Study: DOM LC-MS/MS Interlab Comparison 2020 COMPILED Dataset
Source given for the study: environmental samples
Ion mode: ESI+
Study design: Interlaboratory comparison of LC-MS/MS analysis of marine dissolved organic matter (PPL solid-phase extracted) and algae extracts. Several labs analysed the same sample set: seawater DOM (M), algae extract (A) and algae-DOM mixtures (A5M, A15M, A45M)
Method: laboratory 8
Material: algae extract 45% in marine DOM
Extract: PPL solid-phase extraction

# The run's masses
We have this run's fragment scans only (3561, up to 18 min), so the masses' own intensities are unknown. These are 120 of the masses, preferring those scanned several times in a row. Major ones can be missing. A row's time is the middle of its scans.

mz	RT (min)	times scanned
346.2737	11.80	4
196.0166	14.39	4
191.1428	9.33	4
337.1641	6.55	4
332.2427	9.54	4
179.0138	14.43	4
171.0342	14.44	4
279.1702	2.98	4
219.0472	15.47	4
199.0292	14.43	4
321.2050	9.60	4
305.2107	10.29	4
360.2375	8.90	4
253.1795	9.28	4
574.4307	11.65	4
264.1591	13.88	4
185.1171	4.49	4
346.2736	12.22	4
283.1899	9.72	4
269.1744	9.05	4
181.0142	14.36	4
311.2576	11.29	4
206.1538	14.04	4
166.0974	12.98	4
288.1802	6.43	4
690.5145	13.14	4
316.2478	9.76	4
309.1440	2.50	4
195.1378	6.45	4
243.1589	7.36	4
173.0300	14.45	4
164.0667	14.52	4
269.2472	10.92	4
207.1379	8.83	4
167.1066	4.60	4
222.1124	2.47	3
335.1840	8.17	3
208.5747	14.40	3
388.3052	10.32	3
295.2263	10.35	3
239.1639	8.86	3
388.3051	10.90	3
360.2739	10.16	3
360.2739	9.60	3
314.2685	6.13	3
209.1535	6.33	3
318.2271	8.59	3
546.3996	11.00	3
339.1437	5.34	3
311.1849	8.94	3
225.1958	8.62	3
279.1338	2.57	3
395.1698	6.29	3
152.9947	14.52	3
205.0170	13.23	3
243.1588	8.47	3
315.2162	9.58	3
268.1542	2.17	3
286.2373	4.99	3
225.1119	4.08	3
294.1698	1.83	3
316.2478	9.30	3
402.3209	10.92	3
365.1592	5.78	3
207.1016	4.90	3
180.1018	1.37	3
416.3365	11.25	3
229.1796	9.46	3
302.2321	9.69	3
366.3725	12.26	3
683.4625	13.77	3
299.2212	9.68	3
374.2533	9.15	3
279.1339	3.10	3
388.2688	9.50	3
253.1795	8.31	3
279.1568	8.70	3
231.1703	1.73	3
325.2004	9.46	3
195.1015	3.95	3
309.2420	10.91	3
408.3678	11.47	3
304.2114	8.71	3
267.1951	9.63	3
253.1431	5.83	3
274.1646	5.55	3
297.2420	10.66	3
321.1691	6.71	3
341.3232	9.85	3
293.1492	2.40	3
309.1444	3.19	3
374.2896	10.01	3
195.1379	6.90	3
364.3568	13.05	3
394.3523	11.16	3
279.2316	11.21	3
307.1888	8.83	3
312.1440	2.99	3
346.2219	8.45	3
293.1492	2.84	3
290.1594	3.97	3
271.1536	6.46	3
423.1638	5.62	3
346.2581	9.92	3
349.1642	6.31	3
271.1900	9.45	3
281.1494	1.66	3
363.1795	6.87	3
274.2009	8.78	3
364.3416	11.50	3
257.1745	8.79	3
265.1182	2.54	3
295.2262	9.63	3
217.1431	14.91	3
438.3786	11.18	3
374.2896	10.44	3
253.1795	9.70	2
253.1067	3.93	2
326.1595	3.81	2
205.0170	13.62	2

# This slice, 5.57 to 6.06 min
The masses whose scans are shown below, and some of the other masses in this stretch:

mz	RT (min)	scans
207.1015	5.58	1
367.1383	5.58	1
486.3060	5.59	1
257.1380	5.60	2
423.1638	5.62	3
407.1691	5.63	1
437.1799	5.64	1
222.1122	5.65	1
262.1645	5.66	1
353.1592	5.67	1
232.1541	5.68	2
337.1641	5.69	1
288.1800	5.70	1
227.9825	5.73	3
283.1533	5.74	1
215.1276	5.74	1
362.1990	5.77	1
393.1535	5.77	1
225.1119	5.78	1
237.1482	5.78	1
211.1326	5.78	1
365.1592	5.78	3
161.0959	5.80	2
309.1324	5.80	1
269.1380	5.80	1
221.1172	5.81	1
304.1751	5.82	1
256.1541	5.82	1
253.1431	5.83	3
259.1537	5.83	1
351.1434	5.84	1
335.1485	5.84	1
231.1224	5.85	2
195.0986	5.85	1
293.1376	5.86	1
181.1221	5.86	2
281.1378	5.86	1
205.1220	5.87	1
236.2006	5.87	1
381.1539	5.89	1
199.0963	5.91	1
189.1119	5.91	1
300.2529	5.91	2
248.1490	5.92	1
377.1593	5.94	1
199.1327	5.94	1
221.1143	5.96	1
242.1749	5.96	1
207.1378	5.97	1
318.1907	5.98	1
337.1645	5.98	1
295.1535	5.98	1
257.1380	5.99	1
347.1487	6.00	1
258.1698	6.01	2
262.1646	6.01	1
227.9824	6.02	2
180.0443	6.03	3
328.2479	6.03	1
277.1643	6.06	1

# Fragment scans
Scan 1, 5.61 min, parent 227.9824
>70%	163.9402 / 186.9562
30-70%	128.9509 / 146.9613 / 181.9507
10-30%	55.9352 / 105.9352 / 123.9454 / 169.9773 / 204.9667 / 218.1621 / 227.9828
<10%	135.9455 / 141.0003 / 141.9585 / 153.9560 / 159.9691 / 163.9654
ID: Reads as inorganic or metal-containing ion. Confidence 0.80.

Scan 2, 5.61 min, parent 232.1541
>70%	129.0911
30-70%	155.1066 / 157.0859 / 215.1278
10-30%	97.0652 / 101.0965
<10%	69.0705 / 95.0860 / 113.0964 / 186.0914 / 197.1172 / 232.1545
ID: The ion is C11H22NO4+. Confidence 1.00.
Fragment ions: m/z 69.0705 C5H9+ loss of C6H13NO4 | m/z 95.0860 C7H11+ loss of C4H11NO4 | m/z 97.0652 C6H9O+ loss of C5H13NO3 | m/z 101.0965 C6H13O+ loss of C5H9NO3 | m/z 113.0964 C7H13O+ loss of C4H9NO3 | m/z 129.0911 C7H13O2+ loss of C4H9NO2 | m/z 155.1066 C9H15O2+ loss of C2H7NO2 | m/z 157.0859 C8H13O3+ loss of C3H9NO | m/z 197.1172 C11H17O3+ loss of H2O + NH3 | m/z 215.1278 C11H19O4+ loss of NH3 | m/z 232.1545 C11H22NO4+ precursor

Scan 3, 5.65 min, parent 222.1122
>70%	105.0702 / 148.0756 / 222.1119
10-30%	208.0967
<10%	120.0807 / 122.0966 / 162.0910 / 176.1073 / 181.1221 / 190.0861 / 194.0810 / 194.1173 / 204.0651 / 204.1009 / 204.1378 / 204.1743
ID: Ion C12H16NO3+, likely [M+H]+ of C12H15NO3; structure open. Confidence 0.97.
Possible structures for C12H15NO3 [M+H]+ (probability): methyl 3-oxo-3-(2-phenylethylamino)propanoate, COC(=O)CC(=O)NCCc1ccccc1 (0.18) | O=C(O)CCC(=O)NCCc1ccccc1 (0.04) | none of these (0.78)
Fragment ions: m/z 105.0702 C8H9+ loss of C4H7NO3 | m/z 122.0966 C8H12N+ loss of C4H4O3 | m/z 148.0756 C9H10NO+ loss of C3H6O2 | m/z 162.0910 C10H12NO+ loss of C2H4O2 | m/z 176.1073 C11H14NO+ loss of CH2O2 | m/z 190.0861 C11H12NO2+ loss of CH4O | m/z 194.0810 C10H12NO3+ loss of C2H4 | m/z 208.0967 C11H14NO3+ loss of CH2 | m/z 222.1119 C12H16NO3+ precursor

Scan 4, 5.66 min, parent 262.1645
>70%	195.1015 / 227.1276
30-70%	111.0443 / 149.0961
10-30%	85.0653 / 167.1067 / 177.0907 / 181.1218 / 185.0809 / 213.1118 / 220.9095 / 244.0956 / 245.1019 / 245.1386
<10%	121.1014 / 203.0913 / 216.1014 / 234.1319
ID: Ion C12H24NO5+, likely [M+NH4]+ of C12H20O5; structure open. Confidence 0.97.
Fragment ions: m/z 85.0653 C5H9O+ loss of C7H15NO4 | m/z 111.0443 C6H7O2+ | m/z 121.1014 C9H13+ | m/z 149.0961 C10H13O+ | m/z 167.1067 C10H15O2+ | m/z 177.0907 C11H13O2+ | m/z 181.1218 C11H17O2+ | m/z 185.0809 C9H13O4+ | m/z 195.1015 C11H15O3+ | m/z 203.0913 C9H15O5+ loss of C3H9N | m/z 213.1118 C11H17O4+ | m/z 227.1276 C12H19O4+ loss of H2O + NH3 | m/z 245.1386 C12H21O5+ loss of NH3

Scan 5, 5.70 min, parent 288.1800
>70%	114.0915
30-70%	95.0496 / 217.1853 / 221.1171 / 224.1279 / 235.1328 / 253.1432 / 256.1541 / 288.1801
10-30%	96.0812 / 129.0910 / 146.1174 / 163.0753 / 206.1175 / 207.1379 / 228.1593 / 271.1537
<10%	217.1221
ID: The ion is C14H26NO5+. Confidence 0.99.
Fragment ions: m/z 95.0496 C6H7O+ loss of C8H19NO4 | m/z 96.0812 C6H10N+ loss of C8H16O5 | m/z 114.0915 C6H12NO+ loss of C8H14O4 | m/z 129.0910 C7H13O2+ loss of C7H13NO3 | m/z 146.1174 C7H16NO2+ loss of C7H10O3 | m/z 206.1175 C12H16NO2+ | m/z 207.1379 C13H19O2+ | m/z 217.1221 C14H17O2+ | m/z 221.1171 C13H17O3+ | m/z 224.1279 C12H18NO3+ | m/z 228.1593 C12H22NO3+ loss of C2H4O2 | m/z 235.1328 C14H19O3+ loss of 2 H2O + NH3 | m/z 253.1432 C14H21O4+ loss of H2O + NH3 | m/z 256.1541 C13H22NO4+ loss of CH4O | m/z 271.1537 C14H23O5+ loss of NH3 | m/z 288.1801 C14H26NO5+ precursor

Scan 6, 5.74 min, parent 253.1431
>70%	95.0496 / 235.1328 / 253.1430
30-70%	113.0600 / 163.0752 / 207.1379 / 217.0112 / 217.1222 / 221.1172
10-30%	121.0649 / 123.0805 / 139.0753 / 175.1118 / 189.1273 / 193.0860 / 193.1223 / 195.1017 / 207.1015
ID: The ion is C14H21O4+. Confidence 1.00.
Fragment ions: m/z 95.0496 C6H7O+ loss of C8H14O3 | m/z 113.0600 C6H9O2+ loss of C8H12O2 | m/z 121.0649 C8H9O+ loss of C6H12O3 | m/z 123.0805 C8H11O+ loss of C6H10O3 | m/z 139.0753 C8H11O2+ loss of C6H10O2 | m/z 163.0752 C10H11O2+ loss of C4H10O2 | m/z 175.1118 C12H15O+ loss of C2H6O3 | m/z 189.1273 C13H17O+ loss of CH2O2 + H2O | m/z 193.0860 C11H13O3+ loss of C3H8O | m/z 193.1223 C12H17O2+ loss of C2H4O2 | m/z 195.1017 C11H15O3+ loss of C3H6O | m/z 207.1015 C12H15O3+ loss of C2H6O | m/z 207.1379 C13H19O2+ loss of CH2O2 | m/z 217.1222 C14H17O2+ loss of 2 H2O | m/z 221.1172 C13H17O3+ loss of CH4O | m/z 235.1328 C14H19O3+ loss of H2O | m/z 253.1430 C14H21O4+ precursor

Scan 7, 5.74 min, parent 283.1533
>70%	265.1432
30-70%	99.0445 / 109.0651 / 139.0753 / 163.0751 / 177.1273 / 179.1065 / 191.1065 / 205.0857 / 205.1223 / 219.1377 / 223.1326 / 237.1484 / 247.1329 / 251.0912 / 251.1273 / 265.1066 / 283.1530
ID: Ion C15H23O5+, likely [M+H]+ of C15H22O5; structure open. Confidence 1.00.
Possible structures for C15H22O5 [M+H]+ (probability): artemisinin, CC1CCC2C(C)C(=O)OC3OC4(C)CCC1C32OO4 (0.44) | CCC1C(=O)OC2OC3(C)CCC4CCCC1C42OO3 (0.11) | 3,4-dimethyl-5-carboxyethyl-2-furanhexanoic acid, Cc1c(CCCCCC(=O)O)oc(CCC(=O)O)c1C (0.10) | CC1CCC2C3(COC4OC5(C)CCC1C42OO5)CO3 (0.09) | CC1COC2OC3(C)CCC4C(C)C(=O)CC1C24OO3 (0.04) | none of these (0.22)
Fragment ions: m/z 99.0445 C5H7O2+ loss of C10H16O3 | m/z 109.0651 C7H9O+ loss of C8H14O4 | m/z 139.0753 C8H11O2+ loss of C7H12O3 | m/z 163.0751 C10H11O2+ loss of C5H12O3 | m/z 177.1273 C12H17O+ loss of C3H6O4 | m/z 179.1065 C11H15O2+ loss of C4H8O3 | m/z 191.1065 C12H15O2+ loss of C3H8O3 | m/z 205.0857 C12H13O3+ | m/z 205.1223 C13H17O2+ loss of C2H6O3 | m/z 219.1377 C14H19O2+ loss of CH2O2 + H2O | m/z 223.1326 C13H19O3+ loss of C2H4O2 | m/z 237.1484 C14H21O3+ loss of CH2O2 | m/z 247.1329 C15H19O3+ loss of 2 H2O | m/z 251.1273 C14H19O4+ loss of CH4O | m/z 265.1432 C15H21O4+ loss of H2O | m/z 283.1530 C15H23O5+ precursor

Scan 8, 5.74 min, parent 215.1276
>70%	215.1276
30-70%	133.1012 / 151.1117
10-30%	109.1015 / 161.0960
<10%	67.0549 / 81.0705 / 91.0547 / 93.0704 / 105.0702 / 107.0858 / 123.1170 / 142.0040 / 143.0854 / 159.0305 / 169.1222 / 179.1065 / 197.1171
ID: The ion is C11H19O4+. Confidence 1.00.
Fragment ions: m/z 67.0549 C5H7+ loss of C6H12O4 | m/z 81.0705 C6H9+ loss of C5H10O4 | m/z 91.0547 C7H7+ | m/z 93.0704 C7H9+ loss of C4H10O4 | m/z 105.0702 C8H9+ | m/z 107.0858 C8H11+ loss of C3H8O4 | m/z 109.1015 C8H13+ loss of C3H6O4 | m/z 123.1170 C9H15+ loss of C2H4O4 | m/z 133.1012 C10H13+ | m/z 143.0854 C11H11+ | m/z 151.1117 C10H15O+ loss of CH2O2 + H2O | m/z 161.0960 C11H13O+ loss of 3 H2O | m/z 169.1222 C10H17O2+ loss of CH2O2 | m/z 179.1065 C11H15O2+ loss of 2 H2O | m/z 197.1171 C11H17O3+ loss of H2O | m/z 215.1276 C11H19O4+ precursor

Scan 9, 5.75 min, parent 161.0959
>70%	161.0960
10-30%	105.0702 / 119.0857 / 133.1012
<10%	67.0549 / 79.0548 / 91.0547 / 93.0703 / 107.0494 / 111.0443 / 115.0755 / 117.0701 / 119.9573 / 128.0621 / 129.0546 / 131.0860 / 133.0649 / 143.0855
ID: The ion is C11H13O+. Possibly formed in the source. Confidence 1.00.
Fragment ions: m/z 67.0549 C5H7+ loss of C6H6O | m/z 79.0548 C6H7+ loss of C5H6O | m/z 91.0547 C7H7+ loss of C4H6O | m/z 93.0703 C7H9+ loss of C4H4O | m/z 105.0702 C8H9+ loss of C3H4O | m/z 107.0494 C7H7O+ loss of C4H6 | m/z 117.0701 C9H9+ loss of C2H4O | m/z 119.0857 C9H11+ loss of C2H2O | m/z 131.0860 C10H11+ loss of CH2O | m/z 133.0649 C9H9O+ loss of C2H4 | m/z 133.1012 C10H13+ loss of CO | m/z 143.0855 C11H11+ loss of H2O | m/z 161.0960 C11H13O+ precursor

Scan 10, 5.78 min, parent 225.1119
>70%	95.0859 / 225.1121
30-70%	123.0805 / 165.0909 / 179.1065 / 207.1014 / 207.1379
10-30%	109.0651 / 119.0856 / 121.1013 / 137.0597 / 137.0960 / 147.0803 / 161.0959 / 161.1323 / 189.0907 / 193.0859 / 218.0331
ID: Ion C12H17O4+, likely [M+H]+ of C12H16O4; structure open. Confidence 0.87.
Fragment ions: m/z 95.0859 C7H11+ loss of C5H6O4 | m/z 109.0651 C7H9O+ loss of C5H8O3 | m/z 119.0856 C9H11+ loss of C3H6O4 | m/z 121.1013 C9H13+ loss of C3H4O4 | m/z 123.0805 C8H11O+ loss of C4H6O3 | m/z 137.0597 C8H9O2+ loss of C4H8O2 | m/z 137.0960 C9H13O+ loss of C3H4O3 | m/z 147.0803 C10H11O+ loss of C2H6O3 | m/z 161.0959 C11H13O+ loss of CH2O2 + H2O | m/z 165.0909 C10H13O2+ loss of C2H4O2 | m/z 179.1065 C11H15O2+ loss of CH2O2 | m/z 189.0907 C12H13O2+ loss of 2 H2O | m/z 193.0859 C11H13O3+ loss of CH4O | m/z 207.1014 C12H15O3+ loss of H2O | m/z 225.1121 C12H17O4+ precursor

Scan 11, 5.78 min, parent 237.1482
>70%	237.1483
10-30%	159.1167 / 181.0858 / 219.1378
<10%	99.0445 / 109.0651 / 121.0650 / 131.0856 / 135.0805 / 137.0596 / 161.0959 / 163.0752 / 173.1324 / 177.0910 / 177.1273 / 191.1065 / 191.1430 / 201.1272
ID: The ion is C14H21O3+. Confidence 1.00.
Fragment ions: m/z 99.0445 C5H7O2+ loss of C9H14O | m/z 109.0651 C7H9O+ loss of C7H12O2 | m/z 121.0650 C8H9O+ loss of C6H12O2 | m/z 131.0856 C10H11+ loss of C4H10O3 | m/z 135.0805 C9H11O+ loss of C5H10O2 | m/z 137.0596 C8H9O2+ loss of C6H12O | m/z 159.1167 C12H15+ loss of C2H6O3 | m/z 161.0959 C11H13O+ loss of C3H8O2 | m/z 163.0752 C10H11O2+ loss of C4H10O | m/z 173.1324 C13H17+ loss of CH2O2 + H2O | m/z 177.0910 C11H13O2+ loss of C3H8O | m/z 177.1273 C12H17O+ loss of C2H4O2 | m/z 181.0858 C10H13O3+ loss of C4H8 | m/z 191.1065 C12H15O2+ loss of C2H6O | m/z 191.1430 C13H19O+ loss of CH2O2 | m/z 201.1272 C14H17O+ loss of 2 H2O | m/z 219.1378 C14H19O2+ loss of H2O | m/z 237.1483 C14H21O3+ precursor

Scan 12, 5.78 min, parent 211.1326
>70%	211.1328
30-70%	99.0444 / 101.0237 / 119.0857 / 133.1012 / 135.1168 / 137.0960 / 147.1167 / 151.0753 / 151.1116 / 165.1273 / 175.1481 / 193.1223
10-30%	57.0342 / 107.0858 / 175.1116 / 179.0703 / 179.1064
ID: The ion is C12H19O3+. Confidence 0.99.
Fragment ions: m/z 57.0342 C3H5O+ loss of C9H14O2 | m/z 99.0444 C5H7O2+ loss of C7H12O | m/z 101.0237 C4H5O3+ loss of C8H14 | m/z 107.0858 C8H11+ loss of C4H8O3 | m/z 119.0857 C9H11+ loss of C3H8O3 | m/z 133.1012 C10H13+ loss of C2H6O3 | m/z 135.1168 C10H15+ loss of C2H4O3 | m/z 137.0960 C9H13O+ loss of C3H6O2 | m/z 147.1167 C11H15+ loss of CH2O2 + H2O | m/z 151.0753 C9H11O2+ loss of C3H8O | m/z 151.1116 C10H15O+ loss of C2H4O2 | m/z 165.1273 C11H17O+ loss of CH2O2 | m/z 175.1116 C12H15O+ loss of 2 H2O | m/z 179.1064 C11H15O2+ loss of CH4O | m/z 193.1223 C12H17O2+ loss of H2O | m/z 211.1328 C12H19O3+ precursor

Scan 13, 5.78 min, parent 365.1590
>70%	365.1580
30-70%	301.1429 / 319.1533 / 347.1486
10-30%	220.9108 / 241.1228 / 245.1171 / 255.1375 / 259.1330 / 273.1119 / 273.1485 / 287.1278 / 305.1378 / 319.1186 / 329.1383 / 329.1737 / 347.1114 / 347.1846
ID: Ion C19H25O7+, likely [M+H]+ of C19H24O7; structure open. Confidence 0.94.
Fragment ions: m/z 241.1228 C16H17O2+ loss of C3H8O5 | m/z 245.1171 C15H17O3+ loss of C4H8O4 | m/z 255.1375 C17H19O2+ loss of C2H6O5 | m/z 259.1330 C16H19O3+ loss of C3H6O4 | m/z 273.1119 C16H17O4+ loss of C3H8O3 | m/z 273.1485 C17H21O3+ loss of C2H4O4 | m/z 287.1278 C17H19O4+ loss of C2H6O3 | m/z 319.1186 C17H19O6+ loss of C2H6O | m/z 329.1383 C19H21O5+ loss of 2 H2O | m/z 347.1486 C19H23O6+ loss of H2O | m/z 365.1580 C19H25O7+ precursor

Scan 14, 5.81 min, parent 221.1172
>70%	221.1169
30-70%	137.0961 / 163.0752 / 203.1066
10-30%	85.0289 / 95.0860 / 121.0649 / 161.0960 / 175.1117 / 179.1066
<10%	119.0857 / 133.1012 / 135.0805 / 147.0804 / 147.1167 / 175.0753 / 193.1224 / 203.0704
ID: The ion is C13H17O3+. Confidence 1.00.
Fragment ions: m/z 85.0289 C4H5O2+ loss of C9H12O | m/z 95.0860 C7H11+ loss of C6H6O3 | m/z 119.0857 C9H11+ loss of C4H6O3 | m/z 121.0649 C8H9O+ loss of C5H8O2 | m/z 133.1012 C10H13+ loss of C3H4O3 | m/z 135.0805 C9H11O+ loss of C4H6O2 | m/z 137.0961 C9H13O+ loss of C4H4O2 | m/z 147.0804 C10H11O+ loss of C3H6O2 | m/z 147.1167 C11H15+ loss of C2H2O3 | m/z 161.0960 C11H13O+ loss of C2H4O2 | m/z 163.0752 C10H11O2+ loss of C3H6O | m/z 175.0753 C11H11O2+ loss of C2H6O | m/z 175.1117 C12H15O+ loss of CH2O2 | m/z 179.1066 C11H15O2+ loss of C2H2O | m/z 193.1224 C12H17O2+ loss of CO | m/z 203.1066 C13H15O2+ loss of H2O | m/z 221.1169 C13H17O3+ precursor

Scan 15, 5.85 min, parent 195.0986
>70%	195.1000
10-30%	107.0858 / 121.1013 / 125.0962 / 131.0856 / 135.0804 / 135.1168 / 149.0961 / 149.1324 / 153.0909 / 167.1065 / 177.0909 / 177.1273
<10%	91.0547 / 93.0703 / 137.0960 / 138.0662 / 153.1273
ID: Ion C9H16NaO3+, likely [M+Na]+ of C9H16O3; structure open. Another ion of the same compound would help confirm this. Confidence 0.75.
Fragment ions: m/z 91.0547 C7H7+ | m/z 93.0703 C7H9+ | m/z 107.0858 C8H11+ | m/z 121.1013 C9H13+ | m/z 125.0962 C8H13O+ loss of CH3NaO2 | m/z 135.0804 C9H11O+ | m/z 137.0960 C9H13O+ | m/z 153.0909 C9H13O2+ | m/z 195.1000 C9H16NaO3+ precursor

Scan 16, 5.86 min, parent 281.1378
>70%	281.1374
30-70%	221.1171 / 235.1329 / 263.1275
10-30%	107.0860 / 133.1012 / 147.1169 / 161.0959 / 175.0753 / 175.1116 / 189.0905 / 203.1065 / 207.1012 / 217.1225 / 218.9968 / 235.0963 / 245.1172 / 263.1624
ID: The ion is C15H21O5+. Confidence 1.00.
Fragment ions: m/z 107.0860 C8H11+ loss of C7H10O5 | m/z 133.1012 C10H13+ loss of C5H8O5 | m/z 147.1169 C11H15+ loss of C4H6O5 | m/z 161.0959 C11H13O+ loss of C4H8O4 | m/z 175.0753 C11H11O2+ loss of C4H10O3 | m/z 175.1116 C12H15O+ loss of C3H6O4 | m/z 189.0905 C12H13O2+ loss of C3H8O3 | m/z 203.1065 C13H15O2+ loss of C2H6O3 | m/z 207.1012 C12H15O3+ loss of C3H6O2 | m/z 217.1225 C14H17O2+ loss of CH2O2 + H2O | m/z 221.1171 C13H17O3+ loss of C2H4O2 | m/z 235.0963 C13H15O4+ loss of C2H6O | m/z 235.1329 C14H19O3+ loss of CH2O2 | m/z 245.1172 C15H17O3+ loss of 2 H2O | m/z 263.1275 C15H19O4+ loss of H2O | m/z 281.1374 C15H21O5+ precursor

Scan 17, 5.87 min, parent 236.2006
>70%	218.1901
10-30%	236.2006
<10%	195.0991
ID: Ion C15H26NO+, likely [M+H]+ of C15H25NO; structure open. Confidence 0.76.
Fragment ions: m/z 218.1901 C15H24N+ loss of H2O | m/z 236.2006 C15H26NO+ precursor

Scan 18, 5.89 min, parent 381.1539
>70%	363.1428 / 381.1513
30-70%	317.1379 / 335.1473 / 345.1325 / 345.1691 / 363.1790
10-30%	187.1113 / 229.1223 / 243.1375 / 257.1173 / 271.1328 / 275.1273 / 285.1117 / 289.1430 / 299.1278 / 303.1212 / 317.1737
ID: Mass differences fit 2 H2O to 345.1325, CH2O2 + H2O to 317.1379. Formula: undetermined. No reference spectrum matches.

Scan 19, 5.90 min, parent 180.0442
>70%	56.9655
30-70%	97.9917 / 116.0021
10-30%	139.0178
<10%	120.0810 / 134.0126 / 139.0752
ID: Likely calcium adduct ion: CaC6H10N3O+. Confidence 0.90.

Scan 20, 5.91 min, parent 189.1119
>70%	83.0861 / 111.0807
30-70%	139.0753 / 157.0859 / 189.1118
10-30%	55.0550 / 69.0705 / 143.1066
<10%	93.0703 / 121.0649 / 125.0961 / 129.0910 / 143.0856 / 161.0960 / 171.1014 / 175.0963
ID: [M+H]+ of C9H16O4; a weak lead is Suberic acid monomethyl ester, COC(=O)CCCCCCC(=O)O or something close to it. Confidence 0.51.
Possible structures for C9H16O4 [M+H]+ (probability): Suberic acid monomethyl ester, COC(=O)CCCCCCC(=O)O (0.35) | Azelaic acid, O=C(O)CCCCCCCC(=O)O (0.10) | none of these (0.55)
Fragment ions: m/z 55.0550 C4H7+ loss of C5H10O4 | m/z 69.0705 C5H9+ loss of C4H8O4 | m/z 83.0861 C6H11+ loss of C3H6O4 | m/z 93.0703 C7H9+ | m/z 111.0807 C7H11O+ loss of C2H6O3 | m/z 125.0961 C8H13O+ loss of CH2O2 + H2O | m/z 129.0910 C7H13O2+ loss of C2H4O2 | m/z 139.0753 C8H11O2+ | m/z 143.1066 C8H15O2+ loss of CH2O2 | m/z 157.0859 C8H13O3+ loss of CH4O | m/z 175.0963 C8H15O4+ loss of CH2 | m/z 189.1118 C9H17O4+ precursor

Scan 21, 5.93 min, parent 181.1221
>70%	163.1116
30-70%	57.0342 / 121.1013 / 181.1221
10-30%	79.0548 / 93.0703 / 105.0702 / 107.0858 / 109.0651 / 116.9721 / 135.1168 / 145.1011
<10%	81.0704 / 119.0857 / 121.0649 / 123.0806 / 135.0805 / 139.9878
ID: Likely Dihydroactinidiolide, CC1(C)CCCC2(C)OC(=O)C=C12 (C11H16O2, [M+H]+). Confidence 0.80.
Possible structures for C11H16O2 [M+H]+ (probability): Dihydroactinidiolide, CC1(C)CCCC2(C)OC(=O)C=C12 (0.80) | none of these (0.20)
Fragment ions: m/z 57.0342 C3H5O+ loss of C8H12O | m/z 79.0548 C6H7+ loss of C5H10O2 | m/z 81.0704 C6H9+ loss of C5H8O2 | m/z 93.0703 C7H9+ loss of C4H8O2 | m/z 105.0702 C8H9+ loss of C3H8O2 | m/z 107.0858 C8H11+ loss of C3H6O2 | m/z 109.0651 C7H9O+ loss of C4H8O | m/z 119.0857 C9H11+ loss of C2H6O2 | m/z 121.0649 C8H9O+ loss of C3H8O | m/z 121.1013 C9H13+ loss of C2H4O2 | m/z 123.0806 C8H11O+ loss of C3H6O | m/z 135.0805 C9H11O+ loss of C2H6O | m/z 135.1168 C10H15+ loss of CH2O2 | m/z 145.1011 C11H13+ loss of 2 H2O | m/z 163.1116 C11H15O+ loss of H2O | m/z 181.1221 C11H17O2+ precursor

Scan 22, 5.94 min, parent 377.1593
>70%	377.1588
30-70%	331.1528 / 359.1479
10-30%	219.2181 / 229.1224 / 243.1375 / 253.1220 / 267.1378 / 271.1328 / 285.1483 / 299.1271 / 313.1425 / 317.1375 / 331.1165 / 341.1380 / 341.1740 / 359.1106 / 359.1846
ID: The ion is C20H25O7+. Confidence 1.00.
Fragment ions: m/z 229.1224 C15H17O2+ loss of C5H8O5 | m/z 243.1375 C16H19O2+ loss of C4H6O5 | m/z 253.1220 C17H17O2+ loss of C3H8O5 | m/z 267.1378 C18H19O2+ loss of C2H6O5 | m/z 271.1328 C17H19O3+ loss of C3H6O4 | m/z 285.1483 C18H21O3+ loss of C2H4O4 | m/z 341.1380 C20H21O5+ loss of 2 H2O | m/z 377.1588 C20H25O7+ precursor

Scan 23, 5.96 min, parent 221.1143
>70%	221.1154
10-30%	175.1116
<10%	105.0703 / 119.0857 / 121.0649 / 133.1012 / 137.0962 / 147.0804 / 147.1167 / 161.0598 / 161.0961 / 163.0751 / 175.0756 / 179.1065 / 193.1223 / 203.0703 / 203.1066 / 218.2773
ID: Ion C11H18NaO3+, likely [M+Na]+ of C11H18O3; structure open. A better scan would help confirm this. Confidence 0.77.
Fragment ions: m/z 105.0703 C8H9+ | m/z 119.0857 C9H11+ | m/z 121.0649 C8H9O+ | m/z 133.1012 C10H13+ | m/z 137.0962 C9H13O+ loss of C2H5NaO2 | m/z 147.0804 C10H11O+ | m/z 147.1167 C11H15+ | m/z 161.0961 C11H13O+ | m/z 179.1065 C11H15O2+ | m/z 221.1154 C11H18NaO3+ precursor

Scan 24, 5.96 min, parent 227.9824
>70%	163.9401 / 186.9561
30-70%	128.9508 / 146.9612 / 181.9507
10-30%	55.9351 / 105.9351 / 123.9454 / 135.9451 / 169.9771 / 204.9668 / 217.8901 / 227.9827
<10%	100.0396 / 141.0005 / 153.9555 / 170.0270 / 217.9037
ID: Reads as inorganic or metal-containing ion. Confidence 0.80.

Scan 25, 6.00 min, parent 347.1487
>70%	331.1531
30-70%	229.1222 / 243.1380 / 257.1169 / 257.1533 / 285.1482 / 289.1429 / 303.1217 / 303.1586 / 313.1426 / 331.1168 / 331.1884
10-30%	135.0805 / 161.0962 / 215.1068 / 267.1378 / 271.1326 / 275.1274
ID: The ion is C19H23O6+. Confidence 0.95.
Fragment ions: m/z 135.0805 C9H11O+ | m/z 161.0962 C11H13O+ loss of C8H10O5 | m/z 215.1068 C14H15O2+ loss of C5H8O4 | m/z 229.1222 C15H17O2+ loss of C4H6O4 | m/z 243.1380 C16H19O2+ loss of C3H4O4 | m/z 257.1169 C16H17O3+ loss of C3H6O3 | m/z 257.1533 C17H21O2+ loss of C2H2O4 | m/z 267.1378 C18H19O2+ loss of CH4O4 | m/z 271.1326 C17H19O3+ loss of C2H4O3 | m/z 275.1274 C16H19O4+ loss of C3H4O2 | m/z 285.1482 C18H21O3+ loss of CH2O3 | m/z 303.1586 C18H23O4+ loss of CO2

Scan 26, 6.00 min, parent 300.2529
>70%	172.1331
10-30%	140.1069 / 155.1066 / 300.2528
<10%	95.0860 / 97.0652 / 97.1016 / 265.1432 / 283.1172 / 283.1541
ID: The ion is C17H34NO3+. Confidence 0.95.
Fragment ions: m/z 95.0860 C7H11+ | m/z 140.1069 C8H14NO+ loss of C9H20O2 | m/z 155.1066 C9H15O2+ loss of C8H19NO | m/z 172.1331 C9H18NO2+ loss of C8H16O | m/z 300.2528 C17H34NO3+ precursor

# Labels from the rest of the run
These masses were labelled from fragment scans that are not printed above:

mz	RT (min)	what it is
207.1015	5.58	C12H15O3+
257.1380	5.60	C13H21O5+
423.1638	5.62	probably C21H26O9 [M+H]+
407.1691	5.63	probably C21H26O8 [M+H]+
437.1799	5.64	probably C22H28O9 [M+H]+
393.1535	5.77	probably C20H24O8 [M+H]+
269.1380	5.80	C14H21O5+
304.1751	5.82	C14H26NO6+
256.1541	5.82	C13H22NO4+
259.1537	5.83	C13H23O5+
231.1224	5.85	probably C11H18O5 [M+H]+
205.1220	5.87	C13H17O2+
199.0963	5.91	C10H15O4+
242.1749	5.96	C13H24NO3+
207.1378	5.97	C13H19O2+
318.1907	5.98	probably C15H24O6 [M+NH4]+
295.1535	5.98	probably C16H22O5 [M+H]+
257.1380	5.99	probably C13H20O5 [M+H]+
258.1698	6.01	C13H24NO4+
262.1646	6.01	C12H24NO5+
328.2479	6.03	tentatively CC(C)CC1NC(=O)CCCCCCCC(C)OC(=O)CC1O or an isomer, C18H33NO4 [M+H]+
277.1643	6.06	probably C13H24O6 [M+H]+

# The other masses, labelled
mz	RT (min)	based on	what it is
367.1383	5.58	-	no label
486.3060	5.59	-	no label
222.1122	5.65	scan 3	probably C12H15NO3 [M+H]+
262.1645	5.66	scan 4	probably C12H20O5 [M+NH4]+
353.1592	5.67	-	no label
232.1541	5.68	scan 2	C11H22NO4+
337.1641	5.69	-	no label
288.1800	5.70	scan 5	C14H26NO5+
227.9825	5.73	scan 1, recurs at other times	probably an inorganic or metal-containing ion (perhaps background, or a peak's tail)
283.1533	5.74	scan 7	probably C15H22O5 [M+H]+
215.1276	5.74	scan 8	C11H19O4+
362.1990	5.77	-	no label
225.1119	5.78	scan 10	probably C12H16O4 [M+H]+
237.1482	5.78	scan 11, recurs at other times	C14H21O3+ (perhaps background, or a peak's tail)
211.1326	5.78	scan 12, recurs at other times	C12H19O3+ (perhaps background, or a peak's tail)
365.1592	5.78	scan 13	probably C19H24O7 [M+H]+
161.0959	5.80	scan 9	C11H13O+
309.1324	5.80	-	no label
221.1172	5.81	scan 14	C13H17O3+
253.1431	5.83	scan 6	C14H21O4+
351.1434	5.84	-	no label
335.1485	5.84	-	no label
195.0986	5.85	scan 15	probably C9H16O3 [M+Na]+
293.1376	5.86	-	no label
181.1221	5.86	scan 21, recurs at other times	likely Dihydroactinidiolide, C11H16O2 [M+H]+ (perhaps background, or a peak's tail)
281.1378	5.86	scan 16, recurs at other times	C15H21O5+ (perhaps background, or a peak's tail)
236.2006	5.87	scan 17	probably C15H25NO [M+H]+
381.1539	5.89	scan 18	no label
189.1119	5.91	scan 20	tentatively Suberic acid monomethyl ester or an isomer, C9H16O4 [M+H]+
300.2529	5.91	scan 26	C17H34NO3+
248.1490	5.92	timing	probably [M+NH4]+ of the molecule that gives 231.1224 (C11H18O5)
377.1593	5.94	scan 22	C20H25O7+
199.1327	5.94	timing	probably [M+H]+ of the molecule that gives 221.1143 (C11H18O3)
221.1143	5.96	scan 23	probably C11H18O3 [M+Na]+
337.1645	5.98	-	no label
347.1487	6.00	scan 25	C19H23O6+
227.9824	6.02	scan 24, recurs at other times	probably an inorganic or metal-containing ion (perhaps background, or a peak's tail)
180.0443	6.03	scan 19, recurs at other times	probably a calcium adduct ion (perhaps background, or a peak's tail)

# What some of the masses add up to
- At 5.85 min, 2 masses probably come from one molecule, C11H18O5: 231.1224 [M+H]+ and 248.1490 [M+NH4]+.
- At 5.96 min, 2 masses probably come from one molecule, C11H18O3: 221.1143 [M+Na]+ and 199.1327 [M+H]+.